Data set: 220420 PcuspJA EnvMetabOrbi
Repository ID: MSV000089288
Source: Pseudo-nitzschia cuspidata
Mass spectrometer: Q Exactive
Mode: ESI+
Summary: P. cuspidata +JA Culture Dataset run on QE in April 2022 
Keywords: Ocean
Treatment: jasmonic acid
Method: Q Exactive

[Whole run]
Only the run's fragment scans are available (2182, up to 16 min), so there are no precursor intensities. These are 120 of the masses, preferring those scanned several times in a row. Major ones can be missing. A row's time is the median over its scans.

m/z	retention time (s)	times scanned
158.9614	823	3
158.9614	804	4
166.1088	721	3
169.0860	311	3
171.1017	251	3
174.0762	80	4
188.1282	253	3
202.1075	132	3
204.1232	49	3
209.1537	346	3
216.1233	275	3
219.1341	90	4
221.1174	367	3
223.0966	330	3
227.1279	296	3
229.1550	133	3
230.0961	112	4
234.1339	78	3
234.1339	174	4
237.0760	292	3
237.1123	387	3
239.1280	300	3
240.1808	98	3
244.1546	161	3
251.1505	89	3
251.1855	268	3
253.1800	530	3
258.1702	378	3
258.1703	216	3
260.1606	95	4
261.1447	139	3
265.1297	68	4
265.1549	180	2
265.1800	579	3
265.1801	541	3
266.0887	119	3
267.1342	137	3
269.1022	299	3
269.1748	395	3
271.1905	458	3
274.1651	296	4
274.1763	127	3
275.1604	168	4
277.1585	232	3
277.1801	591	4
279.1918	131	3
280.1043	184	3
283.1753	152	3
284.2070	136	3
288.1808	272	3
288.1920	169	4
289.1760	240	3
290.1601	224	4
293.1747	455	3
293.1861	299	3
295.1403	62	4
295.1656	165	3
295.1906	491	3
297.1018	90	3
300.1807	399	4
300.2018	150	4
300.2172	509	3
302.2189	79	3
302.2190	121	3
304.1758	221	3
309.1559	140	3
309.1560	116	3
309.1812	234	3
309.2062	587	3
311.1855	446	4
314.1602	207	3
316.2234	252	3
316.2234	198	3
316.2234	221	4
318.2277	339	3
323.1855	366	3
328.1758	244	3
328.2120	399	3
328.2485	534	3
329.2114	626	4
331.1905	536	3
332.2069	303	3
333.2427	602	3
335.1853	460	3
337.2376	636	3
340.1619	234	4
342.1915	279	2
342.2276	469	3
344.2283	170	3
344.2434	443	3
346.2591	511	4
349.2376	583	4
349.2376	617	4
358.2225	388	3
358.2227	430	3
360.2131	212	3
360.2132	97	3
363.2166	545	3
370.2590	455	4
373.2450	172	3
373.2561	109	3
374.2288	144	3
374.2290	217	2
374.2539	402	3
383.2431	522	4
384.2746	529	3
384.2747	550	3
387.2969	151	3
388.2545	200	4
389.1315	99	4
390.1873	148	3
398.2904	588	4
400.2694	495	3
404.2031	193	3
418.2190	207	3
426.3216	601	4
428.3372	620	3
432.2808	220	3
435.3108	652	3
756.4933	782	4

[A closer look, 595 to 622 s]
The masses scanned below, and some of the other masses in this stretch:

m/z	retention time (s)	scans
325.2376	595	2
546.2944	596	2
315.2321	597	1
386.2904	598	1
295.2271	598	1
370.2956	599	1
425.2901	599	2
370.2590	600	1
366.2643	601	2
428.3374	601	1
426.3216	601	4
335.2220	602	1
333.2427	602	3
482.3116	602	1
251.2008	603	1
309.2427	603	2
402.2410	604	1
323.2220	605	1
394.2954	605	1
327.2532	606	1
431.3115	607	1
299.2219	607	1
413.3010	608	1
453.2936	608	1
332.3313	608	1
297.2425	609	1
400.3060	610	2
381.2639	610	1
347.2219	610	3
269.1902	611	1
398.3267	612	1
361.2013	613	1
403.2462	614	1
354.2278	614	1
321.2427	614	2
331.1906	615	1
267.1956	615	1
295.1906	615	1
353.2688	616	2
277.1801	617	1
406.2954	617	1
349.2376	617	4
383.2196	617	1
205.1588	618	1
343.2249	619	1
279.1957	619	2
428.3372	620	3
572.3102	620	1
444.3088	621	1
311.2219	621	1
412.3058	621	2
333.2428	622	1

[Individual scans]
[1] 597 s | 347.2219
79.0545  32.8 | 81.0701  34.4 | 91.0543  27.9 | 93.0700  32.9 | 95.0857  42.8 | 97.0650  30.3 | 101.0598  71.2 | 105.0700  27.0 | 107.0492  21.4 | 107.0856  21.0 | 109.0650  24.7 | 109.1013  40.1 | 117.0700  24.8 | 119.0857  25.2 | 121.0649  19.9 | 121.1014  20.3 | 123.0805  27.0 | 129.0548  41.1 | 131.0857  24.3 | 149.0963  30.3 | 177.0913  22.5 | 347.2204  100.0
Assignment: Ion formula C21H31O4+; adduct and structure open.
Fragment ions:
79.0545 = C6H7+
81.0701 = C6H9+
91.0543 = C7H7+
93.0700 = C7H9+
95.0857 = C7H11+
97.0650 = C6H9O+
101.0598 = C5H9O2+
105.0700 = C8H9+
107.0492 = C7H7O+
107.0856 = C8H11+
109.0650 = C7H9O+
109.1013 = C8H13+
117.0700 = C9H9+
119.0857 = C9H11+
121.0649 = C8H9O+
129.0548 = C6H9O3+
131.0857 = C10H11+
149.0963 = C10H13O+
177.0913 = C11H13O2+
347.2204 = precursor

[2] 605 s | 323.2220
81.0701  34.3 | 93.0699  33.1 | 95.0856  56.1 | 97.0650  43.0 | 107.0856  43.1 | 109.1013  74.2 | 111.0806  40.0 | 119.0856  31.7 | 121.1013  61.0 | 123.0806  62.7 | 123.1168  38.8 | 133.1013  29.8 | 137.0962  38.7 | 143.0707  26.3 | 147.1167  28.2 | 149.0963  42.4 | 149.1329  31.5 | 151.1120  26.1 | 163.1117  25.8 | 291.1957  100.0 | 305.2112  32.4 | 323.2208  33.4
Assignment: Ion formula C19H31O4+; adduct and structure open.
Fragment ions:
81.0701 = C6H9+
93.0699 = C7H9+
95.0856 = C7H11+
97.0650 = C6H9O+
107.0856 = C8H11+
109.1013 = C8H13+
111.0806 = C7H11O+
119.0856 = C9H11+
123.1168 = C9H15+
143.0707 = C7H11O3+
147.1167 = C11H15+
149.0963 = C10H13O+
149.1329 = C11H17+
151.1120 = C10H15O+
163.1117 = C11H15O+
291.1957 = C18H27O3+
305.2112 = C19H29O3+
323.2208 = precursor

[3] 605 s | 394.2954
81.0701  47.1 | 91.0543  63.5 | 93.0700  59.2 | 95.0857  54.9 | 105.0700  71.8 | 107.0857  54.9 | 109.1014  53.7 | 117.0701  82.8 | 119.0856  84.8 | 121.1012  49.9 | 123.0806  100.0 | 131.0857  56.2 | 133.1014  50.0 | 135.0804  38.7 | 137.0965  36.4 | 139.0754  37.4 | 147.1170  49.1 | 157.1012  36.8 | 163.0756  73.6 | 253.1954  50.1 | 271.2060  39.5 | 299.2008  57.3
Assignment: Ion formula C23H40NO4+; adduct and structure open.
Fragment ions:
81.0701 = C6H9+
91.0543 = C7H7+
93.0700 = C7H9+
95.0857 = C7H11+
105.0700 = C8H9+
107.0857 = C8H11+
109.1014 = C8H13+
117.0701 = C9H9+
119.0856 = C9H11+
131.0857 = C10H11+
135.0804 = C9H11O+
139.0754 = C8H11O2+
147.1170 = C11H15+
157.1012 = C12H13+
163.0756 = C10H11O2+
299.2008 = C20H27O2+

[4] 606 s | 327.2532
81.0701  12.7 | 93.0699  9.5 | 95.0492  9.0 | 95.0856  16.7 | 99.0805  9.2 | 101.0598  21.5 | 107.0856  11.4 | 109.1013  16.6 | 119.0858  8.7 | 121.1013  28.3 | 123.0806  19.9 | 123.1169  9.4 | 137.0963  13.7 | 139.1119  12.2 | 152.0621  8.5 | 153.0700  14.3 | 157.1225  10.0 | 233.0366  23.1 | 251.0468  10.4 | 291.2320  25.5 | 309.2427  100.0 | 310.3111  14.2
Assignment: Ion C19H35O4+, likely [M+H]+ of C19H34O4; structure open.
Fragment ions:
81.0701 = C6H9+
93.0699 = C7H9+
95.0492 = C6H7O+
95.0856 = C7H11+
99.0805 = C6H11O+
101.0598 = C5H9O2+
107.0856 = C8H11+
109.1013 = C8H13+
119.0858 = C9H11+
123.1169 = C9H15+
139.1119 = C9H15O+
157.1225 = C9H17O2+
291.2320 = C19H31O2+
309.2427 = C19H33O3+

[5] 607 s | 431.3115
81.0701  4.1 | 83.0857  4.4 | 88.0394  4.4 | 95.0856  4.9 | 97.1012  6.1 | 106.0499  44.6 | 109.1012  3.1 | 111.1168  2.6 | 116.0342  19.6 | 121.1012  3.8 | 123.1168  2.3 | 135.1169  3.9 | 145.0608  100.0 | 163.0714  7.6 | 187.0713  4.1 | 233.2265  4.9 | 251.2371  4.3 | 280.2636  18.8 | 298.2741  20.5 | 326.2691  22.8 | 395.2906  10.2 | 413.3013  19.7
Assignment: Ion C22H43N2O6+, likely [M+H]+ of C22H42N2O6; structure open.
Fragment ions:
81.0701 = C6H9+
83.0857 = C6H11+
88.0394 = C3H6NO2+
95.0856 = C7H11+
97.1012 = C7H13+
106.0499 = C3H8NO3+
116.0342 = C4H6NO3+
145.0608 = C5H9N2O3+
163.0714 = C5H11N2O4+
187.0713 = C7H11N2O4+
233.2265 = C17H29+
251.2371 = C17H31O+
280.2636 = C18H34NO+
298.2741 = C18H36NO2+
326.2691 = C19H36NO3+
395.2906 = C22H39N2O4+
413.3013 = C22H41N2O5+

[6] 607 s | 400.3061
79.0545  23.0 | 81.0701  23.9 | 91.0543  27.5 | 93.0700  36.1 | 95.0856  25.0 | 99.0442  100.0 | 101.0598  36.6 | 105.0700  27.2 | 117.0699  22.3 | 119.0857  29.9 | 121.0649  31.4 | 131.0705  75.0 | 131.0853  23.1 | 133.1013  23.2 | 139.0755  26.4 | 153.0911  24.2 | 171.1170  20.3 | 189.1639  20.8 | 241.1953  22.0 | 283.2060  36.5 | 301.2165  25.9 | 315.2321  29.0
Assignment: Ion C22H42NO5+, likely [M+NH4]+ of C22H38O5; structure open.
Fragment ions:
79.0545 = C6H7+
81.0701 = C6H9+
91.0543 = C7H7+
93.0700 = C7H9+
95.0856 = C7H11+
99.0442 = C5H7O2+
101.0598 = C5H9O2+
105.0700 = C8H9+
117.0699 = C9H9+
119.0857 = C9H11+
121.0649 = C8H9O+
131.0705 = C6H11O3+
131.0853 = C10H11+
139.0755 = C8H11O2+
153.0911 = C9H13O2+
171.1170 = C13H15+
189.1639 = C14H21+
283.2060 = C20H27O+
301.2165 = C20H29O2+
315.2321 = C21H31O2+

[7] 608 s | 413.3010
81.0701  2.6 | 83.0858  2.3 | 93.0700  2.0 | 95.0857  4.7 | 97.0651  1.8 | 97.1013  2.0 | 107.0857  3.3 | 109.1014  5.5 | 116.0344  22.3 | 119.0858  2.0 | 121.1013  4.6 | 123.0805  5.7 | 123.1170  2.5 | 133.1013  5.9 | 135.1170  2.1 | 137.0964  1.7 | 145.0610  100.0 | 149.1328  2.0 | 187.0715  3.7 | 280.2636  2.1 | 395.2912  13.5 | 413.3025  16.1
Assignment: Comes out with scan 5, and together they fit one molecule, C22H42N2O6, as [M+H]+ there and [M+H-H2O]+ here. The ion is then C22H41N2O5+.
Fragment ions:
95.0857 = C7H11+
109.1014 = C8H13+
116.0344 = C4H6NO3+
145.0610 = C5H9N2O3+
395.2912 = C22H39N2O4+
413.3025 = precursor

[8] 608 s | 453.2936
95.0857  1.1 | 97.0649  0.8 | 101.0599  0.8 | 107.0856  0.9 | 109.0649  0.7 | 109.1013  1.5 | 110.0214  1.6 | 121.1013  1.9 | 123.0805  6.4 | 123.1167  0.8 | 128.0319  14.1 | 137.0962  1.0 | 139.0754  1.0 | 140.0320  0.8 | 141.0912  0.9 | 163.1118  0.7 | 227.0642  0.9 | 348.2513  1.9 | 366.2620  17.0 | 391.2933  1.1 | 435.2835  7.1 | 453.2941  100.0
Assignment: Elutes with scan 5, and the two masses fit one molecule, C22H42N2O6, as [M+H]+ there and [M+Na]+ here. That would make the ion C22H42N2NaO6+.
Structure candidates for C22H42N2O6 [M+Na]+, most likely first:
N-3-hydroxy-13-methyl-hexadecanoyl glycyl-serine, CC(C)CCCCCCCCCCCC(O)CC(=O)NCC(=O)NC(CO)C(=O)O 0.44
CCCCCCCCCCCCCCC(O)CC(=O)NCC(=O)NC(CO)C(=O)O (in silico) 0.05
something else 0.51
Fragment ions:
95.0857 = C7H11+
97.0649 = C6H9O+
101.0599 = C5H9O2+
107.0856 = C8H11+
109.0649 = C7H9O+
109.1013 = C8H13+
110.0214 = C3H5NNaO2+
123.1167 = C9H15+
128.0319 = C3H7NNaO3+
139.0754 = C8H11O2+
140.0320 = C4H7NNaO3+
141.0912 = C8H13O2+
163.1118 = C11H15O+
227.0642 = C7H12N2NaO5+
348.2513 = C19H35NNaO3+
366.2620 = C19H37NNaO4+
391.2933 = C21H40N2NaO3+
435.2835 = C22H40N2NaO5+
453.2941 = precursor

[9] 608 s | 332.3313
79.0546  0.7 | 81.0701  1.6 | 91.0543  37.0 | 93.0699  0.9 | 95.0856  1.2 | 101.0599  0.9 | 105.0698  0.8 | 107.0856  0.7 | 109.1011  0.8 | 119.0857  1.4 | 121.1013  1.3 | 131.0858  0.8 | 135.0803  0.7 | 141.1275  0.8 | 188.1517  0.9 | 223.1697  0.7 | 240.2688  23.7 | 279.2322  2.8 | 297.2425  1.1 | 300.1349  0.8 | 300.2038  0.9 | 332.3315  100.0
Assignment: [M]+ of C23H42N: Benzyl-dimethyl-tetradecylammonium, CCCCCCCCCCCCCC[N+](C)(C)Cc1ccccc1, or an isomer much like it.
Fragment ions:
81.0701 = C6H9+
91.0543 = C7H7+
240.2688 = C16H34N+
332.3315 = precursor

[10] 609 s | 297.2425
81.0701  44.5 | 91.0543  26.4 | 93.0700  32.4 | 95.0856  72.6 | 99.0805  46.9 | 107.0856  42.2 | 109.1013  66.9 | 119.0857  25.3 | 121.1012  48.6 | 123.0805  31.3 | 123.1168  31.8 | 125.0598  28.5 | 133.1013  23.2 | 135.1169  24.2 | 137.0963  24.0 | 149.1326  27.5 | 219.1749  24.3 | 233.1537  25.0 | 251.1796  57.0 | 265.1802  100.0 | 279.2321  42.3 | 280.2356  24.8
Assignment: Ion C18H33O3+, likely [M+H]+ of C18H32O3; structure open.
Fragment ions:
81.0701 = C6H9+
91.0543 = C7H7+
93.0700 = C7H9+
95.0856 = C7H11+
99.0805 = C6H11O+
107.0856 = C8H11+
109.1013 = C8H13+
119.0857 = C9H11+
123.1168 = C9H15+
125.0598 = C7H9O2+
135.1169 = C10H15+
149.1326 = C11H17+
219.1749 = C15H23O+
279.2321 = C18H31O2+

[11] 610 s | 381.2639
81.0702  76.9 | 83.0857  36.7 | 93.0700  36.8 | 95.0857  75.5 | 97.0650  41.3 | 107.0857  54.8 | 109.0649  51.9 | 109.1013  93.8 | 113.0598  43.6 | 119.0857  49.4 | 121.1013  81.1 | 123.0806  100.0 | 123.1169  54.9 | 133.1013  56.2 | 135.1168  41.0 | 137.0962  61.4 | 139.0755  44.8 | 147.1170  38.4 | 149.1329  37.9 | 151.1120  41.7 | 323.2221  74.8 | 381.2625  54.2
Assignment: Ion formula C22H37O5+; adduct and structure open.
Fragment ions:
81.0702 = C6H9+
83.0857 = C6H11+
93.0700 = C7H9+
95.0857 = C7H11+
97.0650 = C6H9O+
107.0857 = C8H11+
109.0649 = C7H9O+
109.1013 = C8H13+
113.0598 = C6H9O2+
119.0857 = C9H11+
123.1169 = C9H15+
135.1168 = C10H15+
139.0755 = C8H11O2+
147.1170 = C11H15+
149.1329 = C11H17+
151.1120 = C10H15O+
323.2221 = C19H31O4+
381.2625 = precursor

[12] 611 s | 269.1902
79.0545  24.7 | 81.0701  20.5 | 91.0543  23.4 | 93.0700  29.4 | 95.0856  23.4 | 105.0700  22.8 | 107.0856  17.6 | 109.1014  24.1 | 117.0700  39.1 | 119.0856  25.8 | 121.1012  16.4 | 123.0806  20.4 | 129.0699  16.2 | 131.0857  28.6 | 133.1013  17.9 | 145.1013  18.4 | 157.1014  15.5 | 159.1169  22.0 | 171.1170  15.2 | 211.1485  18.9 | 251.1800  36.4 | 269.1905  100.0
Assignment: Ion formula C19H25O+; adduct and structure open.
Fragment ions:
79.0545 = C6H7+
81.0701 = C6H9+
91.0543 = C7H7+
93.0700 = C7H9+
95.0856 = C7H11+
105.0700 = C8H9+
107.0856 = C8H11+
109.1014 = C8H13+
117.0700 = C9H9+
119.0856 = C9H11+
129.0699 = C10H9+
131.0857 = C10H11+
145.1013 = C11H13+
157.1014 = C12H13+
159.1169 = C12H15+
171.1170 = C13H15+
211.1485 = C16H19+
251.1800 = C19H23+
269.1905 = precursor

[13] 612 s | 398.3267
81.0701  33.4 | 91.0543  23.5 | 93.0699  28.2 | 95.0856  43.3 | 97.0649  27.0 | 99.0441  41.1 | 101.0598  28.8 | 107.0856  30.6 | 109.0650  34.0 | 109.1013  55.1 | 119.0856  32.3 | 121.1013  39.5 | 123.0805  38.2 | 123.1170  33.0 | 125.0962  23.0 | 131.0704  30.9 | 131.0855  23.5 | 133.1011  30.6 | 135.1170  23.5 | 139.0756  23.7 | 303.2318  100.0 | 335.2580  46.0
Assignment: Tentative composition C23H44NO4+.
Fragment ions:
81.0701 = C6H9+
91.0543 = C7H7+
93.0699 = C7H9+
95.0856 = C7H11+
97.0649 = C6H9O+
99.0441 = C5H7O2+
101.0598 = C5H9O2+
107.0856 = C8H11+
109.0650 = C7H9O+
109.1013 = C8H13+
119.0856 = C9H11+
123.1170 = C9H15+
125.0962 = C8H13O+
131.0704 = C6H11O3+
131.0855 = C10H11+
135.1170 = C10H15+
139.0756 = C8H11O2+
303.2318 = C20H31O2+
335.2580 = C21H35O3+

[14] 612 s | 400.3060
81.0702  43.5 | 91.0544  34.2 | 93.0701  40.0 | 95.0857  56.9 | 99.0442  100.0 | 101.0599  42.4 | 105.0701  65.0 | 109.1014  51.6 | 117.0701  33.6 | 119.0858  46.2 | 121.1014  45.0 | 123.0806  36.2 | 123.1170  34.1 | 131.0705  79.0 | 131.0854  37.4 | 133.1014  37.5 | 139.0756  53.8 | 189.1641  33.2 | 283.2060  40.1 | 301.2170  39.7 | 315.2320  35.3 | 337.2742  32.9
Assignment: Tentative composition C22H42NO5+.
Fragment ions:
81.0702 = C6H9+
91.0544 = C7H7+
93.0701 = C7H9+
95.0857 = C7H11+
99.0442 = C5H7O2+
101.0599 = C5H9O2+
105.0701 = C8H9+
109.1014 = C8H13+
117.0701 = C9H9+
119.0858 = C9H11+
123.1170 = C9H15+
131.0705 = C6H11O3+
131.0854 = C10H11+
139.0756 = C8H11O2+
189.1641 = C14H21+
283.2060 = C20H27O+
301.2170 = C20H29O2+
315.2320 = C21H31O2+
337.2742 = C21H37O3+

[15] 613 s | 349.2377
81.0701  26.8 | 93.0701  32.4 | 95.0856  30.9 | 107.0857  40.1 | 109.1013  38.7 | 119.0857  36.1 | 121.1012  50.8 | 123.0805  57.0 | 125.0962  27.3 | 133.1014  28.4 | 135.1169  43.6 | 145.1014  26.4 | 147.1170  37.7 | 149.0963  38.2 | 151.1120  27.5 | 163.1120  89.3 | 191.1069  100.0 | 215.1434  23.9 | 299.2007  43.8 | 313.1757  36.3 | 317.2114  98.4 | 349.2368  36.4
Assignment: Ion formula C21H33O4+; adduct and structure open.
Fragment ions:
81.0701 = C6H9+
93.0701 = C7H9+
95.0856 = C7H11+
107.0857 = C8H11+
109.1013 = C8H13+
119.0857 = C9H11+
125.0962 = C8H13O+
135.1169 = C10H15+
145.1014 = C11H13+
147.1170 = C11H15+
149.0963 = C10H13O+
151.1120 = C10H15O+
163.1120 = C11H15O+
191.1069 = C12H15O2+
215.1434 = C15H19O+
299.2007 = C20H27O2+
317.2114 = C20H29O3+
349.2368 = precursor

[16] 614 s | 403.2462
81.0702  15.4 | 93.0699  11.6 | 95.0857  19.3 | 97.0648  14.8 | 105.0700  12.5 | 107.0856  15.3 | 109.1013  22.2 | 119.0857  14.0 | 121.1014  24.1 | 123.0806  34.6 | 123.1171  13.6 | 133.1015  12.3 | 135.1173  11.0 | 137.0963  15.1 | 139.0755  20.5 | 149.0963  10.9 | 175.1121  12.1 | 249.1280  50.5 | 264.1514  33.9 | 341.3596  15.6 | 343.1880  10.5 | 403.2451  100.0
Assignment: Ion formula C22H36NaO5+; adduct and structure open. This ion alone may not settle the call.
Fragment ions:
81.0702 = C6H9+
93.0699 = C7H9+
95.0857 = C7H11+
97.0648 = C6H9O+
105.0700 = C8H9+
107.0856 = C8H11+
109.1013 = C8H13+
119.0857 = C9H11+
123.1171 = C9H15+
135.1173 = C10H15+
139.0755 = C8H11O2+
149.0963 = C10H13O+
175.1121 = C12H15O+
343.1880 = C19H28NaO4+
403.2451 = precursor

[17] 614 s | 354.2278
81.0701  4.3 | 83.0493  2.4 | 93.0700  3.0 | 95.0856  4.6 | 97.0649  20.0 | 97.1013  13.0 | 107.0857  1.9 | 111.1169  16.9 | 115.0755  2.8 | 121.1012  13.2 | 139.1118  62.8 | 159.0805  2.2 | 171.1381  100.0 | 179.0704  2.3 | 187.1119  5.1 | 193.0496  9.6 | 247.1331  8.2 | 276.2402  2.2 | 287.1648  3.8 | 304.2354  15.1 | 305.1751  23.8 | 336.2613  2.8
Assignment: Ion C19H32NO5+, likely [M+NH4]+ of C19H28O5; structure open.
Fragment ions:
81.0701 = C6H9+
95.0856 = C7H11+
97.0649 = C6H9O+
97.1013 = C7H13+
111.1169 = C8H15+
139.1118 = C9H15O+
171.1381 = C10H19O2+
187.1119 = C13H15O+
193.0496 = C10H9O4+
305.1751 = C18H25O4+

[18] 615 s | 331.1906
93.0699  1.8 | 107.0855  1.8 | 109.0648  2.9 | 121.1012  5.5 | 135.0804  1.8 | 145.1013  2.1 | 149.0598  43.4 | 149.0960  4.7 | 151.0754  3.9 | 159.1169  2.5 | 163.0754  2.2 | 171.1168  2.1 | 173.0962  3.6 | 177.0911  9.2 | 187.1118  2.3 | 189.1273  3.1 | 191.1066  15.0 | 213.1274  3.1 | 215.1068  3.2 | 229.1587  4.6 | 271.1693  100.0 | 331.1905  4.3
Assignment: Ion formula C20H27O4+; adduct and structure open.
Fragment ions:
149.0598 = C9H9O2+
149.0960 = C10H13O+
177.0911 = C11H13O2+
191.1066 = C12H15O2+
229.1587 = C16H21O+
271.1693 = C18H23O2+
331.1905 = precursor

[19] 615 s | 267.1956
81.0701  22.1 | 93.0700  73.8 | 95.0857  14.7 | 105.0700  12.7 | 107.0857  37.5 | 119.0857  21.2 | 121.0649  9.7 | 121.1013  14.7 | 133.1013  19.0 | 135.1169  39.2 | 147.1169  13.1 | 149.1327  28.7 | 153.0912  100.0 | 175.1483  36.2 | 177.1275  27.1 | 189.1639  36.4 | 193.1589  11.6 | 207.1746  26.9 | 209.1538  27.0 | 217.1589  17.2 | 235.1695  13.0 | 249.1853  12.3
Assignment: Ion formula C16H27O3+; adduct and structure open.
Structure candidates for C16H26O3 [M+H]+, most likely first:
COC(=O)C=C(C)CCC=C(C)CCC1OC1(C)C 0.16
something else 0.84
Fragment ions:
81.0701 = C6H9+
93.0700 = C7H9+
95.0857 = C7H11+
105.0700 = C8H9+
107.0857 = C8H11+
119.0857 = C9H11+
121.0649 = C8H9O+
135.1169 = C10H15+
147.1169 = C11H15+
149.1327 = C11H17+
153.0912 = C9H13O2+
175.1483 = C13H19+
177.1275 = C12H17O+
189.1639 = C14H21+
193.1589 = C13H21O+
207.1746 = C14H23O+
209.1538 = C13H21O2+
217.1589 = C15H21O+
235.1695 = C15H23O2+
249.1853 = C16H25O2+

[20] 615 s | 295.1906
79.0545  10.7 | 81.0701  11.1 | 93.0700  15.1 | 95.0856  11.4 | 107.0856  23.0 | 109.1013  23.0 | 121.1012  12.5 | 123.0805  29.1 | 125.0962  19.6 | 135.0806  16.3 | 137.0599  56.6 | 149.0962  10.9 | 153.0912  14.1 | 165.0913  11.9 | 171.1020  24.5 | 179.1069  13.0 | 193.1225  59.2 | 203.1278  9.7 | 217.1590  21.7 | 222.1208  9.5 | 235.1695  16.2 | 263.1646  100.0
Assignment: Ion C17H27O4+, likely [M+H]+ of C17H26O4; structure open.
Fragment ions:
79.0545 = C6H7+
81.0701 = C6H9+
93.0700 = C7H9+
95.0856 = C7H11+
107.0856 = C8H11+
109.1013 = C8H13+
125.0962 = C8H13O+
135.0806 = C9H11O+
137.0599 = C8H9O2+
149.0962 = C10H13O+
153.0912 = C9H13O2+
165.0913 = C10H13O2+
171.1020 = C9H15O3+
179.1069 = C11H15O2+
193.1225 = C12H17O2+
203.1278 = C10H19O4+
217.1590 = C15H21O+
235.1695 = C15H23O2+
263.1646 = C16H23O3+

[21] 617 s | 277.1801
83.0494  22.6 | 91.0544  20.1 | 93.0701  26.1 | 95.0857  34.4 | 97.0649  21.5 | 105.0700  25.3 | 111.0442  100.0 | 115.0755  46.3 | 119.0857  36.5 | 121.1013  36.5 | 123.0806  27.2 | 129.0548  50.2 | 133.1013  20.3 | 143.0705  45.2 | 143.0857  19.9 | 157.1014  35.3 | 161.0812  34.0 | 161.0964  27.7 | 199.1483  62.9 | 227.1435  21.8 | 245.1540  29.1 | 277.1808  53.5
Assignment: Ion formula C17H25O3+; adduct and structure open.
Fragment ions:
83.0494 = C5H7O+
91.0544 = C7H7+
93.0701 = C7H9+
95.0857 = C7H11+
97.0649 = C6H9O+
105.0700 = C8H9+
111.0442 = C6H7O2+
115.0755 = C6H11O2+
119.0857 = C9H11+
129.0548 = C6H9O3+
143.0705 = C7H11O3+
143.0857 = C11H11+
157.1014 = C12H13+
161.0964 = C11H13O+
199.1483 = C15H19+
227.1435 = C16H19O+
245.1540 = C16H21O2+
277.1808 = precursor

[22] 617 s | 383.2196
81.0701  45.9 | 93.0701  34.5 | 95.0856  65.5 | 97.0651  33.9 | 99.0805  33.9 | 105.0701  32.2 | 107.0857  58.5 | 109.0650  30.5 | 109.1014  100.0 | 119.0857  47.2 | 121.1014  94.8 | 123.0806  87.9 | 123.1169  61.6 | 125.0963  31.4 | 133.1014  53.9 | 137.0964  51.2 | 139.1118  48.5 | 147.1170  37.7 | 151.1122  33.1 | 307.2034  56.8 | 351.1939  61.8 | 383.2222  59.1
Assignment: Mass differences fit CH4O to 351.1939. Tentative formulas, best first: C17H36O7P+ 0.73; C22H32NaO4+ 0.12. The first would be C17H35O7P as [M+H]+. Assuming C17H36O7P+: assigned product ions: 351.1939 C16H32O6P+, 307.2034 C15H32O4P+, 151.1122 C10H15O+, 147.1170 C11H15+, 139.1118 C9H15O+, 125.0963 C8H13O+, 123.1169 C9H15+, 119.0857 C9H11+, 109.1014 C8H13+, 109.0650 C7H9O+, 107.0857 C8H11+, 105.0701 C8H9+, 99.0805 C6H11O+, 97.0651 C6H9O+, 95.0856 C7H11+, 93.0701 C7H9+, 81.0701 C6H9+. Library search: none. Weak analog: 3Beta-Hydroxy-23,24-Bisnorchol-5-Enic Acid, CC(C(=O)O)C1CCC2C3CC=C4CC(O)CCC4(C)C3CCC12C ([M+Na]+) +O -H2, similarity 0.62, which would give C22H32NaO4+.

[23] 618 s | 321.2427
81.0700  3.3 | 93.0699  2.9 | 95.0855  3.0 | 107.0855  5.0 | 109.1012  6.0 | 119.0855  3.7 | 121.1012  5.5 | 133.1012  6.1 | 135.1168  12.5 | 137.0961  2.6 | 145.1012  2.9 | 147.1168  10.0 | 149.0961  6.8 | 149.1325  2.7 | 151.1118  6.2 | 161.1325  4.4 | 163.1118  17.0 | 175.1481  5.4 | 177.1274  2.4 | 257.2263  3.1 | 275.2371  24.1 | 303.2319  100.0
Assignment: Ion C20H33O3+, likely [M+H]+ of C20H32O3; structure open.
Structure candidates for C20H32O3 [M+H]+, most likely first:
12,15-Epoxy-13,14-dimethyloctadeca-12,14,16-trienoic acid, CC=Cc1oc(CCCCCCCCCCC(=O)O)c(C)c1C 0.35
6-Oxocativic acid, CC1=CC(=O)C2C(C)(C)CCCC2(C)C1CCC(C)CC(=O)O 0.06
something else 0.59
Fragment ions:
107.0855 = C8H11+
109.1012 = C8H13+
135.1168 = C10H15+
147.1168 = C11H15+
149.0961 = C10H13O+
151.1118 = C10H15O+
161.1325 = C12H17+
163.1118 = C11H15O+
175.1481 = C13H19+
275.2371 = C19H31O+
303.2319 = C20H31O2+

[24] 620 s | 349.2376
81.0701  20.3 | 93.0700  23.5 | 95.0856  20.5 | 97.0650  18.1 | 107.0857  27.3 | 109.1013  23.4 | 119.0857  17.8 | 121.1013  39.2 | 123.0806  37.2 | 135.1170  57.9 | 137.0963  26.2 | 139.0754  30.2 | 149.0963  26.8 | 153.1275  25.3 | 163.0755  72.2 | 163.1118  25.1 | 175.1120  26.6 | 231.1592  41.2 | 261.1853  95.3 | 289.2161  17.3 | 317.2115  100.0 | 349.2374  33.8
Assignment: Ion C21H33O4+, likely [M+H]+ of C21H32O4; structure open.
Fragment ions:
81.0701 = C6H9+
93.0700 = C7H9+
95.0856 = C7H11+
97.0650 = C6H9O+
107.0857 = C8H11+
109.1013 = C8H13+
119.0857 = C9H11+
135.1170 = C10H15+
139.0754 = C8H11O2+
149.0963 = C10H13O+
153.1275 = C10H17O+
163.0755 = C10H11O2+
163.1118 = C11H15O+
175.1120 = C12H15O+
231.1592 = C12H23O4+
261.1853 = C17H25O2+
289.2161 = C19H29O2+
317.2115 = C20H29O3+
349.2374 = precursor

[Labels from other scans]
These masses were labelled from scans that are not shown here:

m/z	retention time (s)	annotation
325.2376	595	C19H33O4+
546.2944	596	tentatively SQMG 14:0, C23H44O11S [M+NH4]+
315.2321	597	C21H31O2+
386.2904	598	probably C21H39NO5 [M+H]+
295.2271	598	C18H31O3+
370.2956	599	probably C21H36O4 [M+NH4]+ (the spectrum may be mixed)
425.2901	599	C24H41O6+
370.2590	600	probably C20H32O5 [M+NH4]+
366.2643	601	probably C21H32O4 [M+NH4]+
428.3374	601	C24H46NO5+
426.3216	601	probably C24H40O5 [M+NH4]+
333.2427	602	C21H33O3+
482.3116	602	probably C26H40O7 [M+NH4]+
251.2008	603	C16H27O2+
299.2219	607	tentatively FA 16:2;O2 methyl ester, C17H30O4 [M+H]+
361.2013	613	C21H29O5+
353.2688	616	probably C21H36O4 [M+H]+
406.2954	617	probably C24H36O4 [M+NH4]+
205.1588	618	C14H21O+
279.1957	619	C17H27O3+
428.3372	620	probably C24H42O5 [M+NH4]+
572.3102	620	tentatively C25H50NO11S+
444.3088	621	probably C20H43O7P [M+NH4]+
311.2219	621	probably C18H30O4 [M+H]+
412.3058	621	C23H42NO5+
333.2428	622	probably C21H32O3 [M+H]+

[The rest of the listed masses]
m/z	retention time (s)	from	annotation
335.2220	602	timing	probably [M+H-H2O]+ of the molecule that gives 370.2590 (C20H32O5)
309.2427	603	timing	probably [M+H-H2O]+ of the molecule that gives 327.2532 (C19H34O4)
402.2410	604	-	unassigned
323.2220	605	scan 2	C19H31O4+
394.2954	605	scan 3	C23H40NO4+
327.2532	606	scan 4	probably C19H34O4 [M+H]+
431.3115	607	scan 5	probably C22H42N2O6 [M+H]+
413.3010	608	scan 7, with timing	probably [M+H-H2O]+ of the molecule that gives 431.3115 (C22H42N2O6)
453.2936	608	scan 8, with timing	probably [M+Na]+ of the molecule that gives 431.3115 (C22H42N2O6)
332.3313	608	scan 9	Benzyl-dimethyl-tetradecylammonium or an isomer, C23H42N [M]+, usually a lab contaminant
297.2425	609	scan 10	probably C18H32O3 [M+H]+
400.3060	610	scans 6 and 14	probably C22H38O5 [M+NH4]+
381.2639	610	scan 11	C22H37O5+
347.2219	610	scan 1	C21H31O4+
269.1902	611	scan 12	C19H25O+
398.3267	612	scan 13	tentatively C23H44NO4+
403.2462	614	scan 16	probably C22H36NaO5+
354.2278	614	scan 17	probably C19H28O5 [M+NH4]+
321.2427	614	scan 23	probably C20H32O3 [M+H]+
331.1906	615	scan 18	C20H27O4+
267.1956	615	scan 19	C16H27O3+
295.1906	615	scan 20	probably C17H26O4 [M+H]+
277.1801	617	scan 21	C17H25O3+
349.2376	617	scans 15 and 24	probably C21H32O4 [M+H]+
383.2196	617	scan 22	unassigned
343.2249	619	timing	probably [M+Na]+ of the molecule that gives 321.2427 (C20H32O3)

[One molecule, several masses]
- At 600 s, 2 masses probably come from one molecule, C20H32O5: 370.2590 [M+NH4]+ and 335.2220 [M+H-H2O]+.
- At 606 s, 2 masses probably come from one molecule, C19H34O4: 327.2532 [M+H]+ and 309.2427 [M+H-H2O]+.
- At 607 s, 3 masses probably come from one molecule, C22H42N2O6: 431.3115 [M+H]+, 453.2936 [M+Na]+ and 413.3010 [M+H-H2O]+.
- At 614 s, 2 masses probably come from one molecule, C20H32O3: 321.2427 [M+H]+ and 343.2249 [M+Na]+.